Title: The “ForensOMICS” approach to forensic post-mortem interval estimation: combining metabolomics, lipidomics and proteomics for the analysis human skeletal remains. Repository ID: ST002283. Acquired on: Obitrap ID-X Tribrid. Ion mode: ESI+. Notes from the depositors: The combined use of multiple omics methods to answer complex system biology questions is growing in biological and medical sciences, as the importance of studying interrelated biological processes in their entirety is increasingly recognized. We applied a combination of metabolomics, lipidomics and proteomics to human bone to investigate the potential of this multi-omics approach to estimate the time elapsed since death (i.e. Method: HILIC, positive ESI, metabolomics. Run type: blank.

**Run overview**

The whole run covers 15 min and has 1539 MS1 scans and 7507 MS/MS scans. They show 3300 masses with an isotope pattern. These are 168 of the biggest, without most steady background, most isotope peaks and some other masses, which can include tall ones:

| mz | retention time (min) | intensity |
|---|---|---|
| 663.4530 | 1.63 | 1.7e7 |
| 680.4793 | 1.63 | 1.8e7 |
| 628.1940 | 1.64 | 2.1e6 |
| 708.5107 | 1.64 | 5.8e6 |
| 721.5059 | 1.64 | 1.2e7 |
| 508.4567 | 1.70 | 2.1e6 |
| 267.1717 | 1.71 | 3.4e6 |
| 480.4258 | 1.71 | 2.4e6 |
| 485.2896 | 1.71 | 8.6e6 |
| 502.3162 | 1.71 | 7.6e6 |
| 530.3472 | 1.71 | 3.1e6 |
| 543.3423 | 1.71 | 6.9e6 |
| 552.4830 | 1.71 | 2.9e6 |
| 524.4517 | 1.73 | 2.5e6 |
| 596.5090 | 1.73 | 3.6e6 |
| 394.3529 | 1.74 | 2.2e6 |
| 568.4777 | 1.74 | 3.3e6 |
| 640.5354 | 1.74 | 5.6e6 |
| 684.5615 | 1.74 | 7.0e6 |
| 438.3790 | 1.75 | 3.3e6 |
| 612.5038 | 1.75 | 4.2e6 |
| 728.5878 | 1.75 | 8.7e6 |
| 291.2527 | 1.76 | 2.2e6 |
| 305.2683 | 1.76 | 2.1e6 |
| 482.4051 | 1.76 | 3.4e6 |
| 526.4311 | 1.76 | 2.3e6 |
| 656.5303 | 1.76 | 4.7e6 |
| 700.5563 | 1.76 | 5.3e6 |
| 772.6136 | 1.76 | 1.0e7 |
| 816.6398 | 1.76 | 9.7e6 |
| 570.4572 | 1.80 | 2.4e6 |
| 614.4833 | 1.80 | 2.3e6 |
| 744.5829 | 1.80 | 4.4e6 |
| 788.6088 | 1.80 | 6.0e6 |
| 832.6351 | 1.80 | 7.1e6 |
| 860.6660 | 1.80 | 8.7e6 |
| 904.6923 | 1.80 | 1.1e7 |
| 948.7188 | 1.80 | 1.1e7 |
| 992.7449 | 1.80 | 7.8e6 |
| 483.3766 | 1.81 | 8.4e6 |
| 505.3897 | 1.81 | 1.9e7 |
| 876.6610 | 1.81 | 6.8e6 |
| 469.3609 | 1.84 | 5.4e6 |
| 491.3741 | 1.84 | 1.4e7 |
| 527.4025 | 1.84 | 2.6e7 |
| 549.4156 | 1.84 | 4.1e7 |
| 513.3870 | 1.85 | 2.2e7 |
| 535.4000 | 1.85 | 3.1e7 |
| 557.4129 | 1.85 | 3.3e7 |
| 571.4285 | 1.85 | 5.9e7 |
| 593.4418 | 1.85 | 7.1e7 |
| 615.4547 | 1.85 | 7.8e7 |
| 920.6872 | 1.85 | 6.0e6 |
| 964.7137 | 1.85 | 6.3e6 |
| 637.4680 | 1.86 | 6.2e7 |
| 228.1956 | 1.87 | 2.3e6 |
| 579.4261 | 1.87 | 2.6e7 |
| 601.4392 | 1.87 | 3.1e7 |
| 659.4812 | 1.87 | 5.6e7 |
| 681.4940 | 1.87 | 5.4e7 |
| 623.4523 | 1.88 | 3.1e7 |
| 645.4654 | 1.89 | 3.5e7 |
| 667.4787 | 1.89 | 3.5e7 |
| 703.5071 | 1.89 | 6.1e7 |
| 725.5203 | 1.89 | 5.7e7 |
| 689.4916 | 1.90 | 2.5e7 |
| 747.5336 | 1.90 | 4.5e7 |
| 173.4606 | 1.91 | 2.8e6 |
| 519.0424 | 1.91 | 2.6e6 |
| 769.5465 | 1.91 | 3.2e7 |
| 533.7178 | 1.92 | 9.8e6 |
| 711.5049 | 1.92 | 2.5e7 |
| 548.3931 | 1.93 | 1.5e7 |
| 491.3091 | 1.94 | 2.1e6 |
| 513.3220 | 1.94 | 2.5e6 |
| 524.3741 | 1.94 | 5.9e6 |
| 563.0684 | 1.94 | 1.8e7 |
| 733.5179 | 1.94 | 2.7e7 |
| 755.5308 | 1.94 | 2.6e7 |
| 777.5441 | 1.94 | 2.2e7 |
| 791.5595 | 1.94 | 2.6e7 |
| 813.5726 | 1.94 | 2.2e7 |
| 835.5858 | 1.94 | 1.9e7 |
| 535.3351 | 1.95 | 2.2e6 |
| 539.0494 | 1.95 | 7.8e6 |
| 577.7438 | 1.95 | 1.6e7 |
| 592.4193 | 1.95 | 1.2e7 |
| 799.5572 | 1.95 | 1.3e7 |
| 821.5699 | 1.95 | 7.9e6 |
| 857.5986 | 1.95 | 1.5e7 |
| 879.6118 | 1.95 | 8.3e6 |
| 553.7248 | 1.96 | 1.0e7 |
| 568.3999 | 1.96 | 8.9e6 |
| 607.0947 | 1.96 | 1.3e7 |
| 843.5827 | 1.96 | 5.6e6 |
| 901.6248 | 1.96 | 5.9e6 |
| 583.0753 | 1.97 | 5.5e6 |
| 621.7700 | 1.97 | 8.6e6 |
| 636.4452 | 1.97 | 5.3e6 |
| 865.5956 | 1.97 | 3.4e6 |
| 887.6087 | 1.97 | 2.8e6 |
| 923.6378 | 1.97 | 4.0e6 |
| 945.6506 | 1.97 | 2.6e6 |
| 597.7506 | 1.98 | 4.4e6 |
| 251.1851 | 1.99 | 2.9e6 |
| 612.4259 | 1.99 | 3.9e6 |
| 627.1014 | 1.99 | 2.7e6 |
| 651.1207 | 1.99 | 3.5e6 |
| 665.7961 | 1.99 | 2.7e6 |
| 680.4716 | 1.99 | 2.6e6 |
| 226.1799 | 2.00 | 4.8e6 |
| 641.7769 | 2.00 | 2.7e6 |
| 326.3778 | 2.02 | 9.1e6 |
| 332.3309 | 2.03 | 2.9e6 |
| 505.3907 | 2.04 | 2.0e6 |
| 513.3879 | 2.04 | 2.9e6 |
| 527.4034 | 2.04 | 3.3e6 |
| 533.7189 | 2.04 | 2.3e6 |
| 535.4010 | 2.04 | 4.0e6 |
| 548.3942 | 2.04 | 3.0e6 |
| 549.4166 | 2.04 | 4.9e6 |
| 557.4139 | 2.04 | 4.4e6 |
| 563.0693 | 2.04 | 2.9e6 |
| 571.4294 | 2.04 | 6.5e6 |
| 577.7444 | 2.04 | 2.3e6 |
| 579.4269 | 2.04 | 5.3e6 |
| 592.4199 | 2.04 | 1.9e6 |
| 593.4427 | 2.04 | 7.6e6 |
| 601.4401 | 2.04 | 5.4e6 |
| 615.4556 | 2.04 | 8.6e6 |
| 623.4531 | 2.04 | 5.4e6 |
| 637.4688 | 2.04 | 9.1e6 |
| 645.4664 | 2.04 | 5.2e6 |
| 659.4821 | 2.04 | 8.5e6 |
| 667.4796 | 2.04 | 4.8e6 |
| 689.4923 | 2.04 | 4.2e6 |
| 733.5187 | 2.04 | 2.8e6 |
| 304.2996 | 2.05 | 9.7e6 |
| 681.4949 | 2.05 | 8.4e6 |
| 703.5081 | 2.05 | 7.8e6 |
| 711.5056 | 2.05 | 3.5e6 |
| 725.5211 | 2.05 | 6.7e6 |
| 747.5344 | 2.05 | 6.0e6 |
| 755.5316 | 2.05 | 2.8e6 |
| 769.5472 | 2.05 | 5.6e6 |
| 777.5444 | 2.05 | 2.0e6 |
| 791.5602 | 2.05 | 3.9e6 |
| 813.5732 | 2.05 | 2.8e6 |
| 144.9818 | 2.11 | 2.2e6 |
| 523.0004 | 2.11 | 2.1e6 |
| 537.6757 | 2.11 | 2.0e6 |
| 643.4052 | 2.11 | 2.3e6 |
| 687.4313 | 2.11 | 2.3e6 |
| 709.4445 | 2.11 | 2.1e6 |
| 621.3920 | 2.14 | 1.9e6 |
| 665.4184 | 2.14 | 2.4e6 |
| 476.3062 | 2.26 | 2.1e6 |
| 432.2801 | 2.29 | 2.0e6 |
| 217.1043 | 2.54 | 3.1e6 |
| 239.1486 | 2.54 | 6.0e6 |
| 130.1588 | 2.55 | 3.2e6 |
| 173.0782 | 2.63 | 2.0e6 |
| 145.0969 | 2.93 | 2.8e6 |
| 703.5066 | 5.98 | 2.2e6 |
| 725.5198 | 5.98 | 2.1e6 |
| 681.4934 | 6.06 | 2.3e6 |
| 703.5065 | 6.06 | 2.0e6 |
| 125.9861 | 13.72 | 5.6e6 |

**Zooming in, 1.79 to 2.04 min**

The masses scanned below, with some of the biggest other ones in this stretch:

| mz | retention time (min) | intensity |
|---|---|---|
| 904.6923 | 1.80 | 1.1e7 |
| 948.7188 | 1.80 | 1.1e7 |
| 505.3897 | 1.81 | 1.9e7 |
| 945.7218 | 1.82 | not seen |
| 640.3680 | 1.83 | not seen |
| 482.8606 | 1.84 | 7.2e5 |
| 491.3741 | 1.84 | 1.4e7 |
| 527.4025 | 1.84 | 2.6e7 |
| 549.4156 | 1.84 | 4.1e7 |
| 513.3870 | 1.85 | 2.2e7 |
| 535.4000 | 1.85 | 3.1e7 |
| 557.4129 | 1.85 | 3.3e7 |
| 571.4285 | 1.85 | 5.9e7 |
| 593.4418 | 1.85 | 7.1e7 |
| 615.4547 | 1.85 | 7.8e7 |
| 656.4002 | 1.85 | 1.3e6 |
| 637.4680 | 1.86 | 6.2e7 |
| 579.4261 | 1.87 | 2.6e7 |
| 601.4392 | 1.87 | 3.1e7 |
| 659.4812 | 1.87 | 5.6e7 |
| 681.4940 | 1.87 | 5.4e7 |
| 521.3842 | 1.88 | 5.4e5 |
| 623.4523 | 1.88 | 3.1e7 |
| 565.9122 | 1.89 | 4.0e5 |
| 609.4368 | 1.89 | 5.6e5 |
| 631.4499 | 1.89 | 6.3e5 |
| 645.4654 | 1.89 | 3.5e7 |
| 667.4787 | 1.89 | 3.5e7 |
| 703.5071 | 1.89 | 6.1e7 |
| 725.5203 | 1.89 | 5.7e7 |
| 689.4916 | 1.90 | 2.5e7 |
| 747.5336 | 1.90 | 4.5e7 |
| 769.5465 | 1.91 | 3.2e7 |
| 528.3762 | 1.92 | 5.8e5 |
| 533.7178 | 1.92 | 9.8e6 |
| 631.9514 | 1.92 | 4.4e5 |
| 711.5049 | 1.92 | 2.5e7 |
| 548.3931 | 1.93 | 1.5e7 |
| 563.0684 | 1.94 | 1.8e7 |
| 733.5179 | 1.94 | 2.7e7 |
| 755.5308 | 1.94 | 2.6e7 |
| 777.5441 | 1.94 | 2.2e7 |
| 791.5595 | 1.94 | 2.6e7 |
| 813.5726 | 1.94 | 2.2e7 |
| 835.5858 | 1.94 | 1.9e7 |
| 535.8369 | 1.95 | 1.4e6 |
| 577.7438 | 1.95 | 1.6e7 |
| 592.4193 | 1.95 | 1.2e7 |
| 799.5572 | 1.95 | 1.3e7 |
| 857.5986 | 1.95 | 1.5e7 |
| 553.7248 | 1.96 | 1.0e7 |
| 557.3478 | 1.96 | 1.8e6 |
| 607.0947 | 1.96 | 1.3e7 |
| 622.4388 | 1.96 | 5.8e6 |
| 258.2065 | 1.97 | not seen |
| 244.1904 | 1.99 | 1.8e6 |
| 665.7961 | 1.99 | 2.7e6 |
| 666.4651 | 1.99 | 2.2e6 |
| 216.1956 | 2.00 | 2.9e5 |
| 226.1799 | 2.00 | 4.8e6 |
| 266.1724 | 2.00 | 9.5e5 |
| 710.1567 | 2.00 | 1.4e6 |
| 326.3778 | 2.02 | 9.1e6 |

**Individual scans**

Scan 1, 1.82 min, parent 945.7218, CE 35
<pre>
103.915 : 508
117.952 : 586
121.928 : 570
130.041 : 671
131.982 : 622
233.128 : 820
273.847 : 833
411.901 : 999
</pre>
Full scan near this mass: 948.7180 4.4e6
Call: Ion formula probably C59H102KO6+. Another ion of the same compound would help confirm this. Some main peaks are unassigned, so the spectrum may be mixed.

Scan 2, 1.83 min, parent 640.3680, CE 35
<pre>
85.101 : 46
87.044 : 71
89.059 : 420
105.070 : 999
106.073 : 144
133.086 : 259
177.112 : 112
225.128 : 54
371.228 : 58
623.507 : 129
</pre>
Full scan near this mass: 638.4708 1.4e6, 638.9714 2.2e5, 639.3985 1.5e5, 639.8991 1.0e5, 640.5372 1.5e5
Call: Formula candidates: C33H54NO11+, score 0.29.

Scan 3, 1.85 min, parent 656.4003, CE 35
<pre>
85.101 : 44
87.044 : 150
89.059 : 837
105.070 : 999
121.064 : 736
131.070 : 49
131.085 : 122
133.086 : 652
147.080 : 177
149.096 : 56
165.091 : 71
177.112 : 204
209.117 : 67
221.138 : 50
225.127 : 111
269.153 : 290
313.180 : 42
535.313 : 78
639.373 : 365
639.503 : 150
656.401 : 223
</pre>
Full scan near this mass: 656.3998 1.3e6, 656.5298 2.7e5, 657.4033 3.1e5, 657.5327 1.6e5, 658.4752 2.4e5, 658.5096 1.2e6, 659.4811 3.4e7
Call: C34H58NO11+; most likely C34H54O11 as [M+NH4]+. No structure assigned. Estimated probability 0.96.
Assigned peaks: 85.101 C6H13+ | 87.044 C4H7O2+ | 89.059 C4H9O2+ | 105.070 C8H9+ | 121.064 C8H9O+ | 131.070 C6H11O3+ | 131.085 C10H11+ | 133.086 C6H13O3+ | 147.080 C10H11O+ | 149.096 C10H13O+ | 165.091 C10H13O2+ | 177.112 C8H17O4+ | 209.117 C12H17O3+ | 221.138 C10H21O5+ | 225.127 C16H17O+ | 269.153 C18H21O2+ | 313.180 C20H25O3+ | 639.373 C34H55O11+ (NH3 lost) | 656.401 precursor
Possible structures for C34H54O11 [M+NH4]+ (probability): CC(c1ccccc1)c1ccc(OCCOCCOCCOCCOCCOCCOCCOCCOCCOCCO)cc1 (in silico): 8% | CC(c1ccccc1)c1ccccc1OCCOCCOCCOCCOCCOCCOCCOCCOCCOCCO (in silico): 3% | not listed: 89%

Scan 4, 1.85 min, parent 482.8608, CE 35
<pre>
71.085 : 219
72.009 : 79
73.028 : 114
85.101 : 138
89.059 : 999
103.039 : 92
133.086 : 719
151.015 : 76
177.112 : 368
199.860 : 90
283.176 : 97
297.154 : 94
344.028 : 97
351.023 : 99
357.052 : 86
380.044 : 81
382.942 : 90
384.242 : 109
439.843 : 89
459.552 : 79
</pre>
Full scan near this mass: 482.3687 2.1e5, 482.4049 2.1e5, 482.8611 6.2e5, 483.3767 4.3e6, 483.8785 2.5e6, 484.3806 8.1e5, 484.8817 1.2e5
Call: Unknown. The spectrum may be mixed.

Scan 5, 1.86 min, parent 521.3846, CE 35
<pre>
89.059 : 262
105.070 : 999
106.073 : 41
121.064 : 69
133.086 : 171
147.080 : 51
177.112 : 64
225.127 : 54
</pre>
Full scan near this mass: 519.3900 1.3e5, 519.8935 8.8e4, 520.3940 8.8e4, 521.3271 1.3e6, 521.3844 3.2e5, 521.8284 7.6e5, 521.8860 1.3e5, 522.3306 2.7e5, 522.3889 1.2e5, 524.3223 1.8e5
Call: No annotation. The spectrum may be mixed.

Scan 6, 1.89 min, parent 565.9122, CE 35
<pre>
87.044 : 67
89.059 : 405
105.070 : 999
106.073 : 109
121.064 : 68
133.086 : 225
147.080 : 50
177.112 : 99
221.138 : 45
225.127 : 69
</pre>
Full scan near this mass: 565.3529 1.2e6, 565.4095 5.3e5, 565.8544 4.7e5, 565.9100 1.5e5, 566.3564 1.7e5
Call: Unassigned. The spectrum may be mixed.

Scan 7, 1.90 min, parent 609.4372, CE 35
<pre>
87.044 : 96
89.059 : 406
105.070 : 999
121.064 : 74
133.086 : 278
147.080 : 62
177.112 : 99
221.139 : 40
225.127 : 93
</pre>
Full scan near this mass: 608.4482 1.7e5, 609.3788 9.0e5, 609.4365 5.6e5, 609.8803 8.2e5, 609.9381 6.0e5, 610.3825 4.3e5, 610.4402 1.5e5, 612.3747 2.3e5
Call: Likely multiply charged ion. Another ion of the same compound would help confirm this. Estimated probability 0.90. The spectrum may be mixed.

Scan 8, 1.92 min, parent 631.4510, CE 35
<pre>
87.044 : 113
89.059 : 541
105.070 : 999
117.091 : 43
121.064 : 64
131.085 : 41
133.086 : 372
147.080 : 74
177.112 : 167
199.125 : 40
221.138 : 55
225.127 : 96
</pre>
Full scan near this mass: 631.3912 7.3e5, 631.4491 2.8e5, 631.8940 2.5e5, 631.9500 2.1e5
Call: Unassigned. The spectrum may be mixed.

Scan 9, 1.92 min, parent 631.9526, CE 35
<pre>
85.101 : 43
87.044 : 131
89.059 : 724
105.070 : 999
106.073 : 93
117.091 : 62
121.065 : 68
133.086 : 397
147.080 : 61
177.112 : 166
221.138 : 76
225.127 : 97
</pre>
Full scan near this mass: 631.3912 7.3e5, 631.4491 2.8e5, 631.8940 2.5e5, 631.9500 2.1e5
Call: No annotation. The spectrum may be mixed.

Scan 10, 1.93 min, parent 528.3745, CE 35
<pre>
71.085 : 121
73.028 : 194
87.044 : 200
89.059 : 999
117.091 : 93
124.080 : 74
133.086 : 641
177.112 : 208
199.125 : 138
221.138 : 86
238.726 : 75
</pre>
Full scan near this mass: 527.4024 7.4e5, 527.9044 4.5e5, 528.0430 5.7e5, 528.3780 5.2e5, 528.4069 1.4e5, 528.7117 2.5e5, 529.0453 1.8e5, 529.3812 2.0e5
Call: Not annotated. The spectrum may be mixed.

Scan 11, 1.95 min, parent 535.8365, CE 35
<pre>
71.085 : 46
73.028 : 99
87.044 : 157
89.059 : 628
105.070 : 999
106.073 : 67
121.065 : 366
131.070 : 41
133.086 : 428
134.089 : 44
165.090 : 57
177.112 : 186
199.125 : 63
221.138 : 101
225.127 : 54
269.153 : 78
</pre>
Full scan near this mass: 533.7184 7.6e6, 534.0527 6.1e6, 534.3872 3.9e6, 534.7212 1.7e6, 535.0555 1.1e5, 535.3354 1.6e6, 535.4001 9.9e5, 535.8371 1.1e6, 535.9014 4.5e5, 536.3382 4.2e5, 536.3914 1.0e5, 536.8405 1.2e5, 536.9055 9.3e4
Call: No annotation. The spectrum may be mixed.

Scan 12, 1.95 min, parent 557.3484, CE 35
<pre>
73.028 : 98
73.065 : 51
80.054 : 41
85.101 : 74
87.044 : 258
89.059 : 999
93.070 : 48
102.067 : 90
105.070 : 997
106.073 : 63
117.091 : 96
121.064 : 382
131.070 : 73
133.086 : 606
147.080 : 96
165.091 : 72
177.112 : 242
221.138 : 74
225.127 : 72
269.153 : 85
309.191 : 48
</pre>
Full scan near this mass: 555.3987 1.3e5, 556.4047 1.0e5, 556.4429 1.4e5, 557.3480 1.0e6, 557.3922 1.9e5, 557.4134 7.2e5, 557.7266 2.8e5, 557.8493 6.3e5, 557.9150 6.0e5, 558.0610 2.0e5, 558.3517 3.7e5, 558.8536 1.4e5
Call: Likely multiply charged ion. Another ion of the same compound would help confirm this. Estimated probability 0.90. The spectrum may be mixed.

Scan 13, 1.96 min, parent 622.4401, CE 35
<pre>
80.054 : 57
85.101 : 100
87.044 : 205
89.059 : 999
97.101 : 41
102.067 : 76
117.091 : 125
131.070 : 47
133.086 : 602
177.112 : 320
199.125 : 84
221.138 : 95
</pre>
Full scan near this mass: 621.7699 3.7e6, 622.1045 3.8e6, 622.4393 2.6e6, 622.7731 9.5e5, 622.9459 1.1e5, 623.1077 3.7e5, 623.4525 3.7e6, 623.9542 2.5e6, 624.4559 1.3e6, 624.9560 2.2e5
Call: Formula candidates: C32H65NO8P+, score 0.18. The spectrum may be mixed.

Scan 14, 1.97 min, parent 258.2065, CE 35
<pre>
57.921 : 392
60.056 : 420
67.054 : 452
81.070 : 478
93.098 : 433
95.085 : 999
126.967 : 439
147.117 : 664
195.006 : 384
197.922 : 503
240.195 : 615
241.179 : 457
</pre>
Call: Ion formula probably C14H28NO3+. Estimated probability 0.82.
Assigned peaks: 67.054 C5H7+ | 81.070 C6H9+ | 95.085 C7H11+ | 147.117 C11H15+ | 240.195 C14H26NO2+ (H2O lost) | 241.179 C14H25O3+ (NH3 lost)

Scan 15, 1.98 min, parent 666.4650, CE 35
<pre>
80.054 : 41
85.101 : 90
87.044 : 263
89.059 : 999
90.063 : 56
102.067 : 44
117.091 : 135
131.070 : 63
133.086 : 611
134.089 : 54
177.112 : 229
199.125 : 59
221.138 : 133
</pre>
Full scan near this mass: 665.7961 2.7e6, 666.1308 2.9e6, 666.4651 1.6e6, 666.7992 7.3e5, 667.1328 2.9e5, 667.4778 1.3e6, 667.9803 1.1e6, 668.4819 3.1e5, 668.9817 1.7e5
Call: No confident match or formula. The spectrum may be mixed.

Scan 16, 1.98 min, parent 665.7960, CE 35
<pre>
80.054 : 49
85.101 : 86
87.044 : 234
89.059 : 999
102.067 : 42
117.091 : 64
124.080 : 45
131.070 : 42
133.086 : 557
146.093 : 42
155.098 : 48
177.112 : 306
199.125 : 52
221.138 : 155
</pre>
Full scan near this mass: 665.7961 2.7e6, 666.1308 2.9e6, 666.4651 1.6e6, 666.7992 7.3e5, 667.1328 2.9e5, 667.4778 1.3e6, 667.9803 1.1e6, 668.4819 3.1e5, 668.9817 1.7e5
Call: Likely multiply charged ion. Another ion of the same compound would help confirm this. Estimated probability 0.90. The spectrum may be mixed.

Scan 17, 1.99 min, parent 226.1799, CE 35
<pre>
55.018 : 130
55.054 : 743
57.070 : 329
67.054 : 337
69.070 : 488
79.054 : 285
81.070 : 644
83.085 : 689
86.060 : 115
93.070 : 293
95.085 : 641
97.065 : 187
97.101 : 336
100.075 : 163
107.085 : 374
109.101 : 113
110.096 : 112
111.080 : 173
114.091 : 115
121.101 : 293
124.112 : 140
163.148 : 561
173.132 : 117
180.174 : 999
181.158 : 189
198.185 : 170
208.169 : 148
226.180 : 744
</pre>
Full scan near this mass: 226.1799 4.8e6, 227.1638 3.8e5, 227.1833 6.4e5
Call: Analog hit: FA 13:1;O2 | [M+H-H2O]+ | delta -0.9840 | +HN -O. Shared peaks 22, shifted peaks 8. That gives C13H24NO2+. Probably O replaced by NH (such as acid to amide); the site is not known. Treat the relationship as a lead only.
Assigned peaks: 55.018 C3H3O+ | 55.054 C4H7+ | 57.070 C4H9+ | 67.054 C5H7+ | 69.070 C5H9+ | 79.054 C6H7+ | 81.070 C6H9+ | 83.085 C6H11+ | 93.070 C7H9+ | 95.085 C7H11+ | 97.065 C6H9O+ | 97.101 C7H13+ | 100.075 C5H10NO+ | 107.085 C8H11+ | 109.101 C8H13+ | 110.096 C7H12N+ | 111.080 C7H11O+ | 114.091 C6H12NO+ | 121.101 C9H13+ | 124.112 C8H14N+ | 163.148 C12H19+ (CH5NO2 lost) | 180.174 C12H22N+ (CH2O2 lost) | 181.158 C12H21O+ (CH3NO lost) | 226.180 precursor

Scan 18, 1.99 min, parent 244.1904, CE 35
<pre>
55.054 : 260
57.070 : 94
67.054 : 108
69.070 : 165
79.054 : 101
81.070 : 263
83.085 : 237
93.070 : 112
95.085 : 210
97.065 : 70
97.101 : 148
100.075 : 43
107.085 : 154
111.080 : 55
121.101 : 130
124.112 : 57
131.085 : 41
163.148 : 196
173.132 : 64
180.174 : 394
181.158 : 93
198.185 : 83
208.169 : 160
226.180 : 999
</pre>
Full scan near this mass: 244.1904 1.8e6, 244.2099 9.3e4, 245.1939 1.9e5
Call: C13H26NO3+; most likely C13H25NO3 as [M+H]+. No structure assigned. Estimated probability 0.97. Likely class: Fatty Acyls.
Assigned peaks: 55.054 C4H7+ | 57.070 C4H9+ | 67.054 C5H7+ | 69.070 C5H9+ | 79.054 C6H7+ | 81.070 C6H9+ | 83.085 C6H11+ | 93.070 C7H9+ | 95.085 C7H11+ | 97.065 C6H9O+ | 97.101 C7H13+ | 100.075 C5H10NO+ | 107.085 C8H11+ | 111.080 C7H11O+ | 121.101 C9H13+ | 124.112 C8H14N+ | 131.085 C10H11+ | 163.148 C12H19+ | 173.132 C13H17+ | 180.174 C12H22N+ (CH2O2 + H2O lost) | 181.158 C12H21O+ (CH5NO2 lost) | 198.185 C12H24NO+ (CH2O2 lost) | 208.169 C13H22NO+ (2 H2O lost) | 226.180 C13H24NO2+ (H2O lost)
Possible structures for C13H25NO3 [M+H]+ (probability): 13-amino-13-oxotridecanoic acid, NC(=O)CCCCCCCCCCCC(=O)O (in silico): 21% | not listed: 79%

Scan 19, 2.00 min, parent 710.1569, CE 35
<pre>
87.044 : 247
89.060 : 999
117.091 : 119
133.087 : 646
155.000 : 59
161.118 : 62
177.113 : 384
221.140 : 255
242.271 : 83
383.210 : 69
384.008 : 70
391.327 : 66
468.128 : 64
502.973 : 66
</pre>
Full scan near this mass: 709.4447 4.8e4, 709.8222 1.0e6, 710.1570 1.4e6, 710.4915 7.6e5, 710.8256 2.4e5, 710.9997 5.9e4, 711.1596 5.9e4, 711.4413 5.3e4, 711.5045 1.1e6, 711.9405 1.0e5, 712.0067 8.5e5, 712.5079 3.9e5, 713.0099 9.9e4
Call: No confident match or formula. The spectrum may be mixed.

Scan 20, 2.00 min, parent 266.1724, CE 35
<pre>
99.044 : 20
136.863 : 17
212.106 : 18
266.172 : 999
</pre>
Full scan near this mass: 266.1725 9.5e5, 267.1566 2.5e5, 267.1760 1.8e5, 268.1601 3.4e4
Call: Comes out with scan 18, and together they fit one molecule, C13H25NO3, as [M+H]+ there and [M+Na]+ here. So this ion is probably C13H25NNaO3+.

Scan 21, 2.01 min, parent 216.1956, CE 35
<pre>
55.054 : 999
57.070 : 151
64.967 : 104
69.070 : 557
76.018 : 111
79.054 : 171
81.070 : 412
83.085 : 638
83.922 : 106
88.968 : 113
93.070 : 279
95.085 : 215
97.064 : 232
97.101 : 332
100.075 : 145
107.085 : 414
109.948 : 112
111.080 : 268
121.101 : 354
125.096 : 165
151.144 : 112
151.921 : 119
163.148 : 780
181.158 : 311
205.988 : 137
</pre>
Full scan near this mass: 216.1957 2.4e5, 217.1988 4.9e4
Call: Ion formula C12H26NO2+; adduct and structure open. Estimated probability 1.00.
Assigned peaks: 55.054 C4H7+ | 57.070 C4H9+ | 69.070 C5H9+ | 79.054 C6H7+ | 81.070 C6H9+ | 83.085 C6H11+ | 93.070 C7H9+ | 95.085 C7H11+ | 97.064 C6H9O+ | 97.101 C7H13+ | 100.075 C5H10NO+ | 107.085 C8H11+ | 111.080 C7H11O+ | 121.101 C9H13+ | 163.148 C12H19+ (2 H2O + NH3 lost) | 181.158 C12H21O+ (H2O + NH3 lost)
Possible structures for C12H25NO2 [M+H]+ (probability): 12-hydroxydodecanamide, NC(=O)CCCCCCCCCCCO: 11% | 3-hydroxydodecanamide, CCCCCCCCCC(O)CC(N)=O: 7% | not listed: 82%

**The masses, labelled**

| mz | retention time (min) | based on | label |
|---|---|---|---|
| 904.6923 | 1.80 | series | likely a PEG-type polymer or detergent, in a series 44.026 Da apart in neutral mass |
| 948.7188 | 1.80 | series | likely a PEG-type polymer or detergent, in a series 44.026 Da apart in neutral mass |
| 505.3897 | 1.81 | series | likely a PEG-type polymer or detergent, in a series 44.026 Da apart in neutral mass |
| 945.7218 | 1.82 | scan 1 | tentatively C59H102KO6+ (the spectrum may be mixed) (not in the survey scan, so doubtful) |
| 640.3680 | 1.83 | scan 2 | unassigned |
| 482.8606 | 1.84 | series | likely a PEG-type polymer or detergent, in a series 44.026 Da apart in neutral mass |
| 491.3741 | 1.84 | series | likely a PEG-type polymer or detergent, in a series 44.026 Da apart in neutral mass |
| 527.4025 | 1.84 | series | likely a PEG-type polymer or detergent, in a series 44.026 Da apart in neutral mass |
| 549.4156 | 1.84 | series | likely a PEG-type polymer or detergent, in a series 44.026 Da apart in neutral mass |
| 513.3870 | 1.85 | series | likely a PEG-type polymer or detergent, in a series 44.026 Da apart in neutral mass |
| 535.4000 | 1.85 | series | likely a PEG-type polymer or detergent, in a series 44.026 Da apart in neutral mass |
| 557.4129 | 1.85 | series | likely a PEG-type polymer or detergent, in a series 44.026 Da apart in neutral mass |
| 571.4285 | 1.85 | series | likely a PEG-type polymer or detergent, in a series 44.026 Da apart in neutral mass |
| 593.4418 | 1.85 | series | likely a PEG-type polymer or detergent, in a series 44.026 Da apart in neutral mass |
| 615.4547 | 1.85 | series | likely a PEG-type polymer or detergent, in a series 44.026 Da apart in neutral mass |
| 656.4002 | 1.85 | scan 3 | probably C34H54O11 [M+NH4]+, in a PEG-type series, so probably a contaminant |
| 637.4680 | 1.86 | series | likely a PEG-type polymer or detergent, in a series 44.026 Da apart in neutral mass |
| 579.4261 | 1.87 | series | likely a PEG-type polymer or detergent, in a series 44.026 Da apart in neutral mass |
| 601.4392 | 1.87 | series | likely a PEG-type polymer or detergent, in a series 44.026 Da apart in neutral mass |
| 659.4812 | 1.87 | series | likely a PEG-type polymer or detergent, in a series 44.026 Da apart in neutral mass |
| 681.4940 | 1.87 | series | likely a PEG-type polymer or detergent, in a series 44.026 Da apart in neutral mass |
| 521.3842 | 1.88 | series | likely a PEG-type polymer or detergent, in a series 44.026 Da apart in neutral mass |
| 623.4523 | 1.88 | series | likely a PEG-type polymer or detergent, in a series 44.026 Da apart in neutral mass |
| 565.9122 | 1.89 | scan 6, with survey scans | probably an isotope peak of 565.4100 |
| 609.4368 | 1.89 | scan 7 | probably a multiply charged ion, in a PEG-type series, so probably a contaminant |
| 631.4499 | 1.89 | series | likely a PEG-type polymer or detergent, in a series 44.026 Da apart in neutral mass |
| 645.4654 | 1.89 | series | likely a PEG-type polymer or detergent, in a series 44.026 Da apart in neutral mass |
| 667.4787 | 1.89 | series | likely a PEG-type polymer or detergent, in a series 44.026 Da apart in neutral mass |
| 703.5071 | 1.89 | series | likely a PEG-type polymer or detergent, in a series 44.026 Da apart in neutral mass |
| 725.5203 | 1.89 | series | likely a PEG-type polymer or detergent, in a series 44.026 Da apart in neutral mass |
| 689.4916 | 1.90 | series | likely a PEG-type polymer or detergent, in a series 44.026 Da apart in neutral mass |
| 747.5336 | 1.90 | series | likely a PEG-type polymer or detergent, in a series 44.026 Da apart in neutral mass |
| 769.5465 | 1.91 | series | likely a PEG-type polymer or detergent, in a series 44.026 Da apart in neutral mass |
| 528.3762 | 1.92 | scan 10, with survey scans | probably an isotope peak of 528.0433 |
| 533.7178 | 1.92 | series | likely a PEG-type polymer or detergent, in a series 44.026 Da apart in neutral mass |
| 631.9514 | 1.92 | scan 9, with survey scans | probably an isotope peak of 631.4499 |
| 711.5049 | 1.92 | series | likely a PEG-type polymer or detergent, in a series 44.026 Da apart in neutral mass |
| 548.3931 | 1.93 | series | likely a PEG-type polymer or detergent, in a series 44.026 Da apart in neutral mass |
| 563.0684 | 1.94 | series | likely a PEG-type polymer or detergent, in a series 44.026 Da apart in neutral mass |
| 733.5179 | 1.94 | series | likely a PEG-type polymer or detergent, in a series 44.026 Da apart in neutral mass |
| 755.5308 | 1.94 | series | likely a PEG-type polymer or detergent, in a series 44.026 Da apart in neutral mass |
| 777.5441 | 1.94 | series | likely a PEG-type polymer or detergent, in a series 44.026 Da apart in neutral mass |
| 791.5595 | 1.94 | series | likely a PEG-type polymer or detergent, in a series 44.026 Da apart in neutral mass |
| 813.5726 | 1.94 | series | likely a PEG-type polymer or detergent, in a series 44.026 Da apart in neutral mass |
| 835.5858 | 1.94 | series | likely a PEG-type polymer or detergent, in a series 44.026 Da apart in neutral mass |
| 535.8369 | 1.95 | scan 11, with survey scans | probably an isotope peak of 535.3351 |
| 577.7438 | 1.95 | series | likely a PEG-type polymer or detergent, in a series 44.026 Da apart in neutral mass |
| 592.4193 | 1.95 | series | likely a PEG-type polymer or detergent, in a series 44.026 Da apart in neutral mass |
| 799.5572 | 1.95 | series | likely a PEG-type polymer or detergent, in a series 44.026 Da apart in neutral mass |
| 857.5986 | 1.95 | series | likely a PEG-type polymer or detergent, in a series 44.026 Da apart in neutral mass |
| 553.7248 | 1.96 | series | likely a PEG-type polymer or detergent, in a series 44.026 Da apart in neutral mass |
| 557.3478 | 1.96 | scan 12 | probably a multiply charged ion, in a PEG-type series, so probably a contaminant |
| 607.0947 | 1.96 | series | likely a PEG-type polymer or detergent, in a series 44.026 Da apart in neutral mass |
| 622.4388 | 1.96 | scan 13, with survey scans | probably an isotope peak of 621.7700 |
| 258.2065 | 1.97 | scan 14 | tentatively C14H28NO3+ (not in the survey scan, so doubtful) |
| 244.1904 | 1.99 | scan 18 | probably C13H25NO3 [M+H]+ |
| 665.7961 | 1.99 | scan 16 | probably a multiply charged ion, in a PEG-type series, so probably a contaminant |
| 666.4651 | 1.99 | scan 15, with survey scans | probably an isotope peak of 665.7961 |
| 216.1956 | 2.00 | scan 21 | C12H26NO2+ |
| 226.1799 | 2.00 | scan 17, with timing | probably [M+H-H2O]+ of the molecule that gives 244.1904 (C13H25NO3) |
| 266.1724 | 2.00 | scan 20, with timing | probably [M+Na]+ of the molecule that gives 244.1904 (C13H25NO3) |
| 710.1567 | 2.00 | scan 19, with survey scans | probably an isotope peak of 709.8222 |
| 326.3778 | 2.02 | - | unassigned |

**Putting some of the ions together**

- At 1.99 min, 3 masses probably come from one molecule, C13H25NO3: 244.1904 [M+H]+, 266.1724 [M+Na]+ and 226.1799 [M+H-H2O]+.